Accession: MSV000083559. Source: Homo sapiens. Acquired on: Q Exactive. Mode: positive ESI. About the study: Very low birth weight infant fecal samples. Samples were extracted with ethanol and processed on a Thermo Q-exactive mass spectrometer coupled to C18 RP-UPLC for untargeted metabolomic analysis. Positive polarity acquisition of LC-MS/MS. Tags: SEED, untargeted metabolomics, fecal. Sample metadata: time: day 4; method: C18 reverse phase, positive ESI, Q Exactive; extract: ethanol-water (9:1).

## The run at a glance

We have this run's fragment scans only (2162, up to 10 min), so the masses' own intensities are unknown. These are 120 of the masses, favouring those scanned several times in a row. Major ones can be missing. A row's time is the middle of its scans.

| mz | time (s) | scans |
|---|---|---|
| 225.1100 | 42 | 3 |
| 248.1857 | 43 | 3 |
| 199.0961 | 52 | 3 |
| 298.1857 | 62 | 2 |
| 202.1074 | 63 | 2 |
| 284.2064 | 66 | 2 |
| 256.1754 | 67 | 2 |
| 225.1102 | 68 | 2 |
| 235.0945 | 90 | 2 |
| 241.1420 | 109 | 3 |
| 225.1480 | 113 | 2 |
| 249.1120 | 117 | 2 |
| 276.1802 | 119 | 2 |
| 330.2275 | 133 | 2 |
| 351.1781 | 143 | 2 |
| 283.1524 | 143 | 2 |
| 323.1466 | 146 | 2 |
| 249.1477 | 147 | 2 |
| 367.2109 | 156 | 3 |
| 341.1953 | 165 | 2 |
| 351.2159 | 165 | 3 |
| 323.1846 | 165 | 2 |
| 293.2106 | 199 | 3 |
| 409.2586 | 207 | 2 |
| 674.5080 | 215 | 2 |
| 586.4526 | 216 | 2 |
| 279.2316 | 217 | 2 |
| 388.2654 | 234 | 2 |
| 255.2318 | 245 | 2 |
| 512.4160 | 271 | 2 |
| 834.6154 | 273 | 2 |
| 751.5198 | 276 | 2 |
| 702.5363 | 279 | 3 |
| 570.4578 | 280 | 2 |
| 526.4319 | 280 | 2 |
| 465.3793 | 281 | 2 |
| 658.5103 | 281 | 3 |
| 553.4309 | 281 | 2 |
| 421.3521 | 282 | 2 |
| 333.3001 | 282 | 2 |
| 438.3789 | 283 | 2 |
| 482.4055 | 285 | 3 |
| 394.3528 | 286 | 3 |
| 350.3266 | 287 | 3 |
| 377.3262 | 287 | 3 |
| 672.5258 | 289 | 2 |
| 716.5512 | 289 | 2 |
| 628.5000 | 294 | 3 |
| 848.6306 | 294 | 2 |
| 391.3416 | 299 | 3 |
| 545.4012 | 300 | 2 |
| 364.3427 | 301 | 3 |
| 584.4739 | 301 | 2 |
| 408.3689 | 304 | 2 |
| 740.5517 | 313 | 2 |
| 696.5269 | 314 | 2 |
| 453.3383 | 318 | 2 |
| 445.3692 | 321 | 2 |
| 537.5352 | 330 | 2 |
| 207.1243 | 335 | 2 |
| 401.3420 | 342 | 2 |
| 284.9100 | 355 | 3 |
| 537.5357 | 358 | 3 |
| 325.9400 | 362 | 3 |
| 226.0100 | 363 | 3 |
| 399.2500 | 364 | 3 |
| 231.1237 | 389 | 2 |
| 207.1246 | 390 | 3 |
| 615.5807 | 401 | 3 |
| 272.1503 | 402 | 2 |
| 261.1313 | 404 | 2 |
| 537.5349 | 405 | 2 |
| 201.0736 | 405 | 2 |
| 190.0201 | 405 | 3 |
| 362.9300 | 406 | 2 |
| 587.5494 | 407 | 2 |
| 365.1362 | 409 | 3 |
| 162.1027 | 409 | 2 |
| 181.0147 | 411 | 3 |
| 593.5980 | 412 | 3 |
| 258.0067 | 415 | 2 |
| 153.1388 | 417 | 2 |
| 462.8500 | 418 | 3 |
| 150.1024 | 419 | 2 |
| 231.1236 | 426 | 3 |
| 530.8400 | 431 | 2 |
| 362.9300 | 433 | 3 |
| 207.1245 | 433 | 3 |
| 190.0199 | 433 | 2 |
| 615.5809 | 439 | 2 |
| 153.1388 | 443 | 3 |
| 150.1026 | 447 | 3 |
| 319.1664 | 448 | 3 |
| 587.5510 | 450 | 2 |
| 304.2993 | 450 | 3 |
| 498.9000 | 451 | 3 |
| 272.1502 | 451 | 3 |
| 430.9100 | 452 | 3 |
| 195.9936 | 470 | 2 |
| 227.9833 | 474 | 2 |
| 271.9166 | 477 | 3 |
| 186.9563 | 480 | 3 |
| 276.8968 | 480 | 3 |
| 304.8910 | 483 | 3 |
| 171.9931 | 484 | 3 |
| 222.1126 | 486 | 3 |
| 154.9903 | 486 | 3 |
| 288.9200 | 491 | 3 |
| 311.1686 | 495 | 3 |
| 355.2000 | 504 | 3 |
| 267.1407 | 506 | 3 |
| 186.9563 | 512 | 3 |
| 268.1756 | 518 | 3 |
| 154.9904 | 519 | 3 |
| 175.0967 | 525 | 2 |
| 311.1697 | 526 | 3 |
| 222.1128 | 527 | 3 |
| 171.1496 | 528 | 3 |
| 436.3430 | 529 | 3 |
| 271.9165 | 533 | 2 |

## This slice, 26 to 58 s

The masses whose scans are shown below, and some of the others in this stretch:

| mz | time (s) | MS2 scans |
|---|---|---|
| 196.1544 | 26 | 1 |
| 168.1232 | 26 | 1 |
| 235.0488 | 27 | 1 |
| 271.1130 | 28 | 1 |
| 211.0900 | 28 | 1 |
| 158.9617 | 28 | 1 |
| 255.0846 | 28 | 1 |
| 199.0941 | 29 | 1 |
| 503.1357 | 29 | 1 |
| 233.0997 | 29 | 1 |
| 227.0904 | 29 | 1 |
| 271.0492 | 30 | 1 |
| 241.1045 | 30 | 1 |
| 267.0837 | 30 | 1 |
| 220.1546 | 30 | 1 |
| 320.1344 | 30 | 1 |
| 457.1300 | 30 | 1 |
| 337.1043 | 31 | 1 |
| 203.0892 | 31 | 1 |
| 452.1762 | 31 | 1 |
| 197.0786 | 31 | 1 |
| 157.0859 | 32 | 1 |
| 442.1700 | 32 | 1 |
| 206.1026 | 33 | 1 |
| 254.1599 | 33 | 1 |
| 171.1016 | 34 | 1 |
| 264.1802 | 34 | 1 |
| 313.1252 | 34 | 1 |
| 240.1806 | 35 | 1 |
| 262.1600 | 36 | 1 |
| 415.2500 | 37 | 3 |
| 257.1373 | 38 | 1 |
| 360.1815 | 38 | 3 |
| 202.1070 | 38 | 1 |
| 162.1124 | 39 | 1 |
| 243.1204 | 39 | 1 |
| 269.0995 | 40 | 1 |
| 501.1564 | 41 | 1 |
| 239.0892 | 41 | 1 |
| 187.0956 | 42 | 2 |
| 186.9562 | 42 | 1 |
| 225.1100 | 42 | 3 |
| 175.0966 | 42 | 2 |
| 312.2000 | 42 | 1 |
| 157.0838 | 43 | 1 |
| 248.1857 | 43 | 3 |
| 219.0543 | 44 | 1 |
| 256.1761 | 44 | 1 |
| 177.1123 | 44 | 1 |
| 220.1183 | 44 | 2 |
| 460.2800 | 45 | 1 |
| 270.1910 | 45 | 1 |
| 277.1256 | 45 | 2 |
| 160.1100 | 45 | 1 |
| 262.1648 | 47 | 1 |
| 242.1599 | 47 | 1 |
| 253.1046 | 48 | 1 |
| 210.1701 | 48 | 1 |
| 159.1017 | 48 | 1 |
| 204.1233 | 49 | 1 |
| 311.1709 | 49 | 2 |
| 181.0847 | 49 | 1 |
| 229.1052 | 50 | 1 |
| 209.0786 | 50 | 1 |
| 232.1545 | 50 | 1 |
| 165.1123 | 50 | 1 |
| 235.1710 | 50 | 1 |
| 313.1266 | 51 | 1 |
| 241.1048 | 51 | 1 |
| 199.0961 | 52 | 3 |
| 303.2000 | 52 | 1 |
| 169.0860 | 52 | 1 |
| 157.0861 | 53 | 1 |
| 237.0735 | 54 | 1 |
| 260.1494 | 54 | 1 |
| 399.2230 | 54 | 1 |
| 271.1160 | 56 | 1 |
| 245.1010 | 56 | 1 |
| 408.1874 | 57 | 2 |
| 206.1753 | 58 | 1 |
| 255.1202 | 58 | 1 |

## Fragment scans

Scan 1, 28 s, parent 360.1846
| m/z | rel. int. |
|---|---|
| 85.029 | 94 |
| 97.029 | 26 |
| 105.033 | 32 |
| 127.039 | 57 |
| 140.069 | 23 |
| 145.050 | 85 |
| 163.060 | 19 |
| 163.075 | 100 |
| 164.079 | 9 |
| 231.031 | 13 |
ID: Ion formula probably C16H27N2O7+. What was isolated is the M+1 isotope of that ion.

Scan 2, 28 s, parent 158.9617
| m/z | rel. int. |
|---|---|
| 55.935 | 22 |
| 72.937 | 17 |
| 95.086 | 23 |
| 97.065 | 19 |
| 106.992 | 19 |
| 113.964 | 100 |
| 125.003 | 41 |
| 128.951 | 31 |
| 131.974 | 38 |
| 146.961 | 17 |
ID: Reads as salt cluster ion.

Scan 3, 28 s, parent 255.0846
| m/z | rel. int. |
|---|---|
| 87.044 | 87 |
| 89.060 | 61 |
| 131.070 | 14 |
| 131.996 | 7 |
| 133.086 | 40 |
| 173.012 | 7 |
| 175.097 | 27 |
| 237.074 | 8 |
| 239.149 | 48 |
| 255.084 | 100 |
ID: Ion C10H16NaO6+, likely [M+Na]+ of C10H16O6; structure open. A better scan would help confirm this.
Annotated peaks:
  255.084 precursor
  237.074 C10H14NaO5+ (H2O lost)
  175.097 C8H15O4+ (C2HNaO2 lost)
  133.086 C6H13O3+
  131.070 C6H11O3+
  89.060 C4H9O2+
  87.044 C4H7O2+

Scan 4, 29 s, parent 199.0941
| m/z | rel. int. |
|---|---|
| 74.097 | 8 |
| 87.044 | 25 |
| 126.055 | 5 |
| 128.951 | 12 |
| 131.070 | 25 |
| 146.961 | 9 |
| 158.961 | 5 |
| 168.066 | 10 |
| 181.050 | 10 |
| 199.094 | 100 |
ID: Ion formula probably C8H16NaO4+. A better scan would help confirm this.

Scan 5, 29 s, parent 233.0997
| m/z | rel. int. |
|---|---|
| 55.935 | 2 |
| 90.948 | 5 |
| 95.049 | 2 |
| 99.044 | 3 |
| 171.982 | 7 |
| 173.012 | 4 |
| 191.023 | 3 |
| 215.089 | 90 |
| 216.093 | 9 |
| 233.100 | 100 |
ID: Precursor loses H2O to 215.089. Candidate ion formulas, none certain: C14H17OS+ 0.09.

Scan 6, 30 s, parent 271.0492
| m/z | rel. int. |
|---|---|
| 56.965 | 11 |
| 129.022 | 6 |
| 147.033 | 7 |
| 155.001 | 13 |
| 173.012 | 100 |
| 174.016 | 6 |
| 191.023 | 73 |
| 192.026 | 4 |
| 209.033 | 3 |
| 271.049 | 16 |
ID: Reads as metal adduct ion.

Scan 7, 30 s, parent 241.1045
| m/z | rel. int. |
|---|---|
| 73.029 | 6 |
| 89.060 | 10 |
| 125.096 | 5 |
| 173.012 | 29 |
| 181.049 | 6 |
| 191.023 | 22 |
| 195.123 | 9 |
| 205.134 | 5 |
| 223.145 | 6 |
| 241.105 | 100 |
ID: Ion formula probably C10H18NaO5+. This ion alone may not settle the call.

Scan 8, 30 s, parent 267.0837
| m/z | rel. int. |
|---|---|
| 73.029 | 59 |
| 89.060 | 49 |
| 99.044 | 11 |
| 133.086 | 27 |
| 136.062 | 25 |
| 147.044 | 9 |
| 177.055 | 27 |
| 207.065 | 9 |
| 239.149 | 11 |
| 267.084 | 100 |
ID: Ion formula probably C11H16NaO6+. A better scan would help confirm this.
Annotated peaks:
  267.084 precursor
  207.065 C11H11O4+
  177.055 C10H9O3+
  147.044 C9H7O2+
  133.086 C6H13O3+
  99.044 C5H7O2+
  89.060 C4H9O2+
  73.029 C3H5O2+

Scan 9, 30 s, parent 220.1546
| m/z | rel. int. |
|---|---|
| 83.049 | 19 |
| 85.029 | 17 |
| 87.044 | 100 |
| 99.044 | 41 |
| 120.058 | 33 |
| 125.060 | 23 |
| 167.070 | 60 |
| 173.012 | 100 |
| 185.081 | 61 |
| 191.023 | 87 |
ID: Ion formula probably C10H22NO4+. A better scan would help confirm this.

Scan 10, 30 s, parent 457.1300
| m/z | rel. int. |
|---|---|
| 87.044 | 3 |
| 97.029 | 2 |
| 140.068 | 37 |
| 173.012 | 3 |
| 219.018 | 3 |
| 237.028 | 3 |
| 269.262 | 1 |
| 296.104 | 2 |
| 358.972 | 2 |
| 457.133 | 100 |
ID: Ion formula probably C18H26NaO12+. This ion alone may not settle the call.

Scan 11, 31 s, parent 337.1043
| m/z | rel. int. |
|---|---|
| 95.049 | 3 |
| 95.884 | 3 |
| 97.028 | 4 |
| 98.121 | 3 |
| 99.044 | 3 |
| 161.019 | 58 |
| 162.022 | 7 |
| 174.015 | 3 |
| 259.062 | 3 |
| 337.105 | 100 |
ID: Ion formula probably C18H18NaO5+. A better scan would help confirm this.

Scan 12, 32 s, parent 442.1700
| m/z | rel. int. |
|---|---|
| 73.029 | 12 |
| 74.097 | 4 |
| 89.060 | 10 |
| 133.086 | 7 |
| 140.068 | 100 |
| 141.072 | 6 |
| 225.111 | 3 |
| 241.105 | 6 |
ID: By mass alone: 89.060 C4H9O2+, 73.029 C3H5O2+.

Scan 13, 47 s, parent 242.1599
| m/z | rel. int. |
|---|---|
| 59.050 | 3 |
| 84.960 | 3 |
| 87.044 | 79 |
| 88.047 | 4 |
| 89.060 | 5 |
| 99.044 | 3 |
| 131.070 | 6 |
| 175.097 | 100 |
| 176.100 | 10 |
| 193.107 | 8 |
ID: Ion C9H24NO6+, likely [M+NH4]+ of C9H20O6; structure open.
Annotated peaks:
  193.107 C8H17O5+
  175.097 C8H15O4+
  131.070 C6H11O3+
  89.060 C4H9O2+
  87.044 C4H7O2+

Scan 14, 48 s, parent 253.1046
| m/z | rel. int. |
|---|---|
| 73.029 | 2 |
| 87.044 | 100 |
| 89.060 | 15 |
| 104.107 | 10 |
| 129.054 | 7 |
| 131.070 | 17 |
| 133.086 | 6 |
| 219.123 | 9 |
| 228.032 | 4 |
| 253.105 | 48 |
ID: Ion C11H18NaO5+, likely [M+Na]+ of C11H18O5; structure open.
Annotated peaks:
  253.105 precursor
  133.086 C6H13O3+
  131.070 C6H11O3+
  129.054 C6H9O3+
  89.060 C4H9O2+
  87.044 C4H7O2+

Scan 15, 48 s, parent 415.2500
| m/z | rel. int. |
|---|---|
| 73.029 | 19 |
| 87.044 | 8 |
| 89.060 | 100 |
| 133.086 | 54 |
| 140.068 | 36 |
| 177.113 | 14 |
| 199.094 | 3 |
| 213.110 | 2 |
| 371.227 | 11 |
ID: By mass alone: 89.060 C4H9O2+, 87.044 C4H7O2+, 73.029 C3H5O2+. Often a marker: 89.060 (polyethylene glycol unit); isomers are possible.

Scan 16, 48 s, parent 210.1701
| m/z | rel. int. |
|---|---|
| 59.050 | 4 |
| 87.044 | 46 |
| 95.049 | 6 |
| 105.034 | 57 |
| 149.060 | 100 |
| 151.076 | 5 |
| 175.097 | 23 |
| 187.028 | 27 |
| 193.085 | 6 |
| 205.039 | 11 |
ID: Ion formula probably C9H24NO4+. This spectrum alone may not be enough to confirm it. Some main peaks are unassigned, so the spectrum may be mixed.

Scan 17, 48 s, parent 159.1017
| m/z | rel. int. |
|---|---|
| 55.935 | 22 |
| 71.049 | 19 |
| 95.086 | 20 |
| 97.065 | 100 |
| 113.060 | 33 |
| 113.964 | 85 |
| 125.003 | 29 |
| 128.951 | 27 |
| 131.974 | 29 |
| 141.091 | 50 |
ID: Ion C8H15O3+, likely [M+H]+ of C8H14O3; structure open. Some main peaks are unassigned, so the spectrum may be mixed.

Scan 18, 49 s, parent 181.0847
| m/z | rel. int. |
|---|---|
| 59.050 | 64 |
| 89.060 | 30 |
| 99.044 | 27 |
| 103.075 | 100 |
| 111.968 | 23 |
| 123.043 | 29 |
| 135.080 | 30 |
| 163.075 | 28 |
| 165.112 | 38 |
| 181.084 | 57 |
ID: Elutes with scan 17, and the two masses fit one molecule, C8H14O3, as [M+H]+ there and [M+Na]+ here. From this scan alone: Precursor loses CH2O2 to 135.080. By mass alone: 89.060 C4H9O2+, 59.050 C3H7O+. Often a marker: 89.060 (polyethylene glycol unit); isomers are possible.

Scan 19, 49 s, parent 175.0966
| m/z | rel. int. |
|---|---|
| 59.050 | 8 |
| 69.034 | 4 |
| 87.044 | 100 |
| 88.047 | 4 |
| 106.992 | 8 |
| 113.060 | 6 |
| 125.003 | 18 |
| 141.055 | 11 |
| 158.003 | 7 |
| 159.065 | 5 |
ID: Ion C8H15O4+, likely [M+H]+ of C8H14O4; structure open.
Annotated peaks:
  159.065 C7H11O4+ (CH4 lost)
  141.055 C7H9O3+
  113.060 C6H9O2+ (C2H6O2 lost)
  87.044 C4H7O2+ (C4H8O2 lost)
  59.050 C3H7O+

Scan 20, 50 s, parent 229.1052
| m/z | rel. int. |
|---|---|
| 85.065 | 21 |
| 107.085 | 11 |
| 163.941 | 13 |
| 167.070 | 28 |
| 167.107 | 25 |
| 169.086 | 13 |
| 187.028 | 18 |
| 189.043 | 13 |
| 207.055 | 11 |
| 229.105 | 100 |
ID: Ion formula probably C9H18NaO5+. A better scan would help confirm this.

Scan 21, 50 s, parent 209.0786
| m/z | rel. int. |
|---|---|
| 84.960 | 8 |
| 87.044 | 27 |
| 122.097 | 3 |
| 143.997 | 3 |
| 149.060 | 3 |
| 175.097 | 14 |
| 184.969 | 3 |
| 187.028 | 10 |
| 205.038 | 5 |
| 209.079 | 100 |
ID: The ion is C9H14NaO4+. This ion alone may not settle the call.

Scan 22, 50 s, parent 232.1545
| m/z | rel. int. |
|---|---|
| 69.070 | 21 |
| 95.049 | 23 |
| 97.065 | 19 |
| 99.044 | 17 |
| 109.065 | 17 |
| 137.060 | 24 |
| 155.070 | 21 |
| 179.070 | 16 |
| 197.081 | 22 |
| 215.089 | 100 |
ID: Ion formula probably C11H22NO4+.
Annotated peaks:
  155.070 C8H11O3+
  137.060 C8H9O2+
  109.065 C7H9O+
  99.044 C5H7O2+
  97.065 C6H9O+
  95.049 C6H7O+
  69.070 C5H9+

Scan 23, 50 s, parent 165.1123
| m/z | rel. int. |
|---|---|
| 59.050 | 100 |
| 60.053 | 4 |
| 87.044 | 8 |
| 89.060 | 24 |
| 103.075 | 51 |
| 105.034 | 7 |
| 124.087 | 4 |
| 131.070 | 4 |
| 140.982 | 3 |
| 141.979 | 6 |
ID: Likely Triethylene glycol monomethyl ether, COCCOCCOCCO (C7H16O4, [M+H]+). Likely class: Organooxygen compounds.
Annotated peaks:
  103.075 C5H11O2+ from *CCOCCOC
  89.060 C4H9O2+ (C3H8O2 lost)
  87.044 C4H7O2+
  59.050 C3H7O+
Candidates for C7H16O4 [M+H]+, with the chance of each:
  73% Triethylene glycol monomethyl ether, COCCOCCOCCO
  27% none of these

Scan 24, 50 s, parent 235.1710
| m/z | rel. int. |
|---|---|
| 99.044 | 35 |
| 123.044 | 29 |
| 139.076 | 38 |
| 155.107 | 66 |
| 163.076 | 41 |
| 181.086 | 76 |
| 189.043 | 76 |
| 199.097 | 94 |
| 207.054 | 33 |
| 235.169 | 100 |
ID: Ion C15H23O2+, likely [M+H]+ of C15H22O2; structure open.

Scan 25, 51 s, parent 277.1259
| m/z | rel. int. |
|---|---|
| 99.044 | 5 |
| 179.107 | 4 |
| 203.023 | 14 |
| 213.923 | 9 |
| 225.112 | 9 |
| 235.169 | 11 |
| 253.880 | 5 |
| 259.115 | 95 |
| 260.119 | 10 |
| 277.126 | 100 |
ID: Ion C10H22NaO7+, likely [M+Na]+ of C10H22O7; structure open.
Annotated peaks:
  277.126 precursor
  259.115 C10H20NaO6+ (H2O lost)
  99.044 C5H7O2+

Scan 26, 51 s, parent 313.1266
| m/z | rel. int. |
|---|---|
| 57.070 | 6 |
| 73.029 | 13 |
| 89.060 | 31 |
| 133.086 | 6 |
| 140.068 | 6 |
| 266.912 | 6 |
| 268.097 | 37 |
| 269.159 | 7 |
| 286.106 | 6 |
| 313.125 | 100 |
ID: Ion formula probably C13H22NaO7+. A better scan would help confirm this.

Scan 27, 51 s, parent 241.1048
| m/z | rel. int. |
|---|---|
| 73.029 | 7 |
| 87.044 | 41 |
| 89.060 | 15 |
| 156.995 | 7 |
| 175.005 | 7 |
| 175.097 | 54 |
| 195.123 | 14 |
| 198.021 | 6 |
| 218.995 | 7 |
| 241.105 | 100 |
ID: Ion C10H18NaO5+, likely [M+Na]+ of C10H18O5; structure open. A better scan would help confirm this.
Annotated peaks:
  241.105 precursor
  175.097 C8H15O4+ (C2H3NaO lost)
  89.060 C4H9O2+
  87.044 C4H7O2+
  73.029 C3H5O2+

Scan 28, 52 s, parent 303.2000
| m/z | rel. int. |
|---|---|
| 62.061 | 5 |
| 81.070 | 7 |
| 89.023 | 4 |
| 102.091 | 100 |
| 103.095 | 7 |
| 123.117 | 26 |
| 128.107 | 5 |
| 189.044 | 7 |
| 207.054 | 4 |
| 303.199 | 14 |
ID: Ion C15H28NO5+, likely [M+H]+ of C15H27NO5; structure open. What was isolated is the M+1 isotope of that ion.

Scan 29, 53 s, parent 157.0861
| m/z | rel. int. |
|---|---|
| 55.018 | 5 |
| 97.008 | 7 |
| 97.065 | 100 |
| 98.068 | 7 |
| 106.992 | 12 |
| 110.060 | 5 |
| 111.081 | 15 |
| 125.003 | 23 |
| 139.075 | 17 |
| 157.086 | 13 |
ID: Ion C8H13O3+, likely [M+H]+ of C8H12O3; structure open.
Annotated peaks:
  157.086 precursor
  139.075 C8H11O2+ (H2O lost)
  111.081 C7H11O+ (CH2O2 lost)
  97.065 C6H9O+ (C2H4O2 lost)
  55.018 C3H3O+
Candidates for C8H12O3 [M+H]+, with the chance of each:
  14% 6-(2-oxopropyl)oxan-2-one, CC(=O)CC1CCCC(=O)O1
  8% 5-butanoyloxolan-2-one, CCCC(=O)C1CCC(=O)O1
  4% 3-(3-oxobutyl)oxolan-2-one, CC(=O)CCC1CCOC1=O
  74% none of these

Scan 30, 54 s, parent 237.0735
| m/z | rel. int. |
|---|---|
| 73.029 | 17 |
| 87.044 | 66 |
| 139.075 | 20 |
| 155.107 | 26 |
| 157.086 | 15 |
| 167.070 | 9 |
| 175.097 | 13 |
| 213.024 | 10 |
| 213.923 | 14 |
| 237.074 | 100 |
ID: Ion C10H14NaO5+, likely [M+Na]+ of C10H14O5; structure open. A better scan would help confirm this.
Annotated peaks:
  237.074 precursor
  167.070 C9H11O3+ (CH3NaO2 lost)
  157.086 C8H13O3+ (C2HNaO2 lost)
  139.075 C8H11O2+ (C2H3NaO3 lost)
  87.044 C4H7O2+
  73.029 C3H5O2+

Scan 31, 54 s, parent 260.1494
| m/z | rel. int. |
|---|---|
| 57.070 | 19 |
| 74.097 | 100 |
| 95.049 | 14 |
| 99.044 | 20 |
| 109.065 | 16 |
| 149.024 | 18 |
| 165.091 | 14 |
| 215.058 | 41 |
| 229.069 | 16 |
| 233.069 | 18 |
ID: Ion formula probably C12H22NO5+.
Annotated peaks:
  165.091 C10H13O2+
  109.065 C7H9O+
  99.044 C5H7O2+
  95.049 C6H7O+
  74.097 C4H12N+
  57.070 C4H9+

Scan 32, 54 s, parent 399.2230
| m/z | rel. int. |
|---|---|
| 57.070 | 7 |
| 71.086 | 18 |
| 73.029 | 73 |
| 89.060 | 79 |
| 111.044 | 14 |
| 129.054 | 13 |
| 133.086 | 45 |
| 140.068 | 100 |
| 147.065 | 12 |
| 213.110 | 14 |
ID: Ion C17H35O10+, likely [M+H]+ of C17H34O10; structure open. A better scan would help confirm this.
Annotated peaks:
  147.065 C6H11O4+
  133.086 C6H13O3+
  129.054 C6H9O3+
  111.044 C6H7O2+
  89.060 C4H9O2+
  73.029 C3H5O2+
  71.086 C5H11+
  57.070 C4H9+
Candidates for C17H34O10 [M+H]+, with the chance of each:
  13% O=COCCOCCOCCOCCOCCOCCOCCOCCO (in silico)
  12% O=C(O)CCOCCOCCOCCOCCOCCOCCOCCO
  75% none of these

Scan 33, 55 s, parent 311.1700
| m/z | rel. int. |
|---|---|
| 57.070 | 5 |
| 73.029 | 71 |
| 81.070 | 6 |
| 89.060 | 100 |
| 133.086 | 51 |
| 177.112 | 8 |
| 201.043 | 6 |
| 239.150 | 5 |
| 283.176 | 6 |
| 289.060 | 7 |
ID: [M+H]+ of C13H26O8; a weak lead is O=COCCOCCOCCOCCOCCOCCO or something close to it. Likely class: Carboxylic acids and derivatives.
Annotated peaks:
  283.176 C12H27O7+ (CO lost)
  239.150 C10H23O6+ (C3H4O2 lost)
  177.112 C8H17O4+
  133.086 C6H13O3+
  89.060 C4H9O2+
  81.070 C6H9+
  73.029 C3H5O2+
  57.070 C4H9+
Candidates for C13H26O8 [M+H]+, with the chance of each:
  41% O=COCCOCCOCCOCCOCCOCCO
  3% O=C(O)CCOCCOCCOCCOCCOCCO
  56% none of these

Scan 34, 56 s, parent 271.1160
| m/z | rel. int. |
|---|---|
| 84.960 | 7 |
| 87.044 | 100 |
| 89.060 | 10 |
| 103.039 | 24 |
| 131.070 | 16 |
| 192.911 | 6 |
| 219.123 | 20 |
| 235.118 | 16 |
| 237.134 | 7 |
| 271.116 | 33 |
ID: Ion formula probably C11H20NaO6+.
Annotated peaks:
  271.116 precursor
  235.118 C10H19O6+ (CHNa lost)
  219.123 C10H19O5+ (CHNaO lost)
  131.070 C6H11O3+
  103.039 C4H7O3+
  89.060 C4H9O2+
  87.044 C4H7O2+

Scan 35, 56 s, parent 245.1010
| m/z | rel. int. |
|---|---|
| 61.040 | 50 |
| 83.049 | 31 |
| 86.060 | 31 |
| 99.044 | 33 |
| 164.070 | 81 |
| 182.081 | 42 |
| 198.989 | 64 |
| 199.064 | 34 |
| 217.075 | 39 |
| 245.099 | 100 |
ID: Ion formula probably C9H18NaO6+. A better scan would help confirm this. Some main peaks are unassigned, so the spectrum may be mixed.

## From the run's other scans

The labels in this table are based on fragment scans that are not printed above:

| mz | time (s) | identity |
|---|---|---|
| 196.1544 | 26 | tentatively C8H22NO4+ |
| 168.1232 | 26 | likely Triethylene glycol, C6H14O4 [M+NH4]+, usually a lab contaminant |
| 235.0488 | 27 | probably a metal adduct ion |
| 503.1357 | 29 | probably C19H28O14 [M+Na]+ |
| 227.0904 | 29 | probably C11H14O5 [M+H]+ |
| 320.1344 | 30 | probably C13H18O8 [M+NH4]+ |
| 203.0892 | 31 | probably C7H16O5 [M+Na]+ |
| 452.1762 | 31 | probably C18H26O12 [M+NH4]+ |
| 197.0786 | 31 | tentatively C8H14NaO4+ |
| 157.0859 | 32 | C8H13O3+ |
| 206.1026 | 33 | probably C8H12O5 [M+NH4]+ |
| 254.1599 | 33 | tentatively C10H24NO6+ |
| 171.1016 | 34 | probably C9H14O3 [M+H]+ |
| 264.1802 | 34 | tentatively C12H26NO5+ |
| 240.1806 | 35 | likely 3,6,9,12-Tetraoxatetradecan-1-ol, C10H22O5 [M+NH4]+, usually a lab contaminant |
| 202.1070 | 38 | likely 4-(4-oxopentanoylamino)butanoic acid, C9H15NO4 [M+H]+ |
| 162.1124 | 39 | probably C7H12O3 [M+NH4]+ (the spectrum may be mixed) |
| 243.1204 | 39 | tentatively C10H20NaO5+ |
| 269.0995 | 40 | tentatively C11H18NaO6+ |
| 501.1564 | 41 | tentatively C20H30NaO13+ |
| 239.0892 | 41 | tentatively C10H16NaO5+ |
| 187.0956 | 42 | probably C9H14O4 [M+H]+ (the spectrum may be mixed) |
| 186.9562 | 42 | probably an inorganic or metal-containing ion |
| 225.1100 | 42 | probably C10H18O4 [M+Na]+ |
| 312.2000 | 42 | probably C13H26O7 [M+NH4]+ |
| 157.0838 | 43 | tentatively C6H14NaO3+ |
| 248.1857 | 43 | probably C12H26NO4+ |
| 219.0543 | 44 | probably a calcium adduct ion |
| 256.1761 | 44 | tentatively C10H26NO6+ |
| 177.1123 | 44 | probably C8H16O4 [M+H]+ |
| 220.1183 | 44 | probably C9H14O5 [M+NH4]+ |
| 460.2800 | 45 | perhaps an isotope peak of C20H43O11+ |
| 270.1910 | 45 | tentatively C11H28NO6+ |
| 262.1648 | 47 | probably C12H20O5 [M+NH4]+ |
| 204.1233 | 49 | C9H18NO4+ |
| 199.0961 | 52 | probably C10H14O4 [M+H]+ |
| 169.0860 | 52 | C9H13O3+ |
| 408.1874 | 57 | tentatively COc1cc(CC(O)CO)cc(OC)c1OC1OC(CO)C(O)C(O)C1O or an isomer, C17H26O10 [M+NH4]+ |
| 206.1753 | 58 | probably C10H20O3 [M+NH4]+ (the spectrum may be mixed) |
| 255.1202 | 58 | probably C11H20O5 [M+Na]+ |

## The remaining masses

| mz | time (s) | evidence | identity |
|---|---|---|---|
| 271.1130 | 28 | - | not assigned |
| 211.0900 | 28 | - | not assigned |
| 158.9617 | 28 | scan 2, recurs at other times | probably a salt cluster ion (perhaps background, or a peak's tail) |
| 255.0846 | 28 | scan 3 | probably C10H16O6 [M+Na]+ |
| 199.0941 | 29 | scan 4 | tentatively C8H16NaO4+ |
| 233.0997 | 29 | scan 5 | not assigned |
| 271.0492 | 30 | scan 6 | probably a metal adduct ion |
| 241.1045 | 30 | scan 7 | tentatively C10H18NaO5+ |
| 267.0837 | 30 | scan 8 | tentatively C11H16NaO6+ |
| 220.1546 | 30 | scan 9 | tentatively C10H22NO4+ |
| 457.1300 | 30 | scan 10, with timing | probably [M+Na]+ of the molecule that gives 452.1762 (C18H26O12) |
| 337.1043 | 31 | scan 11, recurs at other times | tentatively C18H18NaO5+ (perhaps background, or a peak's tail) |
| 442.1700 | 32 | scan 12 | not assigned |
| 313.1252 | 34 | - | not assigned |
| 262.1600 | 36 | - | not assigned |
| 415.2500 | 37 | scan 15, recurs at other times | not assigned (perhaps background, or a peak's tail) |
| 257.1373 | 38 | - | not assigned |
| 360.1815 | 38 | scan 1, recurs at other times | perhaps an isotope peak of C16H27N2O7+ (perhaps background, or a peak's tail) |
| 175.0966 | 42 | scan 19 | probably C8H14O4 [M+H]+ |
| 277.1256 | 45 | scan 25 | probably C10H22O7 [M+Na]+ |
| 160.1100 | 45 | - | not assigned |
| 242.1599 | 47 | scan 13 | probably C9H20O6 [M+NH4]+ |
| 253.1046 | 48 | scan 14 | probably C11H18O5 [M+Na]+ |
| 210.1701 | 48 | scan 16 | tentatively C9H24NO4+ (the spectrum may be mixed) |
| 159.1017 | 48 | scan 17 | probably C8H14O3 [M+H]+ (the spectrum may be mixed) |
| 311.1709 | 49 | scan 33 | tentatively O=COCCOCCOCCOCCOCCOCCO or an isomer, C13H26O8 [M+H]+, usually a lab contaminant |
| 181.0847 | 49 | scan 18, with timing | probably [M+H-H2O]+ of the molecule that gives 199.0961 (C10H14O4) |
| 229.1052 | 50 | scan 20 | tentatively C9H18NaO5+ |
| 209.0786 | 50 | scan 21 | probably C9H14NaO4+ |
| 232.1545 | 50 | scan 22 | tentatively C11H22NO4+ |
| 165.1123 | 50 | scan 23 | likely Triethylene glycol monomethyl ether, C7H16O4 [M+H]+, usually a lab contaminant |
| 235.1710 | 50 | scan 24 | probably C15H22O2 [M+H]+ |
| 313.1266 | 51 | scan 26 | tentatively C13H22NaO7+ |
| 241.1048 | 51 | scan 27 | probably C10H18O5 [M+Na]+ |
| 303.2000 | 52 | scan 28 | perhaps an isotope peak of C15H28NO5+ |
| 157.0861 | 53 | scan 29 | probably C8H12O3 [M+H]+ |
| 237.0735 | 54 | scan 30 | probably C10H14O5 [M+Na]+ |
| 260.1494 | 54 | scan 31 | tentatively C12H22NO5+ |
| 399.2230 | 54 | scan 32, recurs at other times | probably C17H34O10 [M+H]+ (perhaps background, or a peak's tail) |
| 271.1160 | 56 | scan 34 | tentatively C11H20NaO6+ |
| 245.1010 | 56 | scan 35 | tentatively C9H18NaO6+ (the spectrum may be mixed) |

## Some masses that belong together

- At 31 s, 2 masses probably come from one molecule, C18H26O12: 452.1762 [M+NH4]+ and 457.1300 [M+Na]+.
- At 52 s, 2 masses probably come from one molecule, C10H14O4: 199.0961 [M+H]+ and 181.0847 [M+H-H2O]+.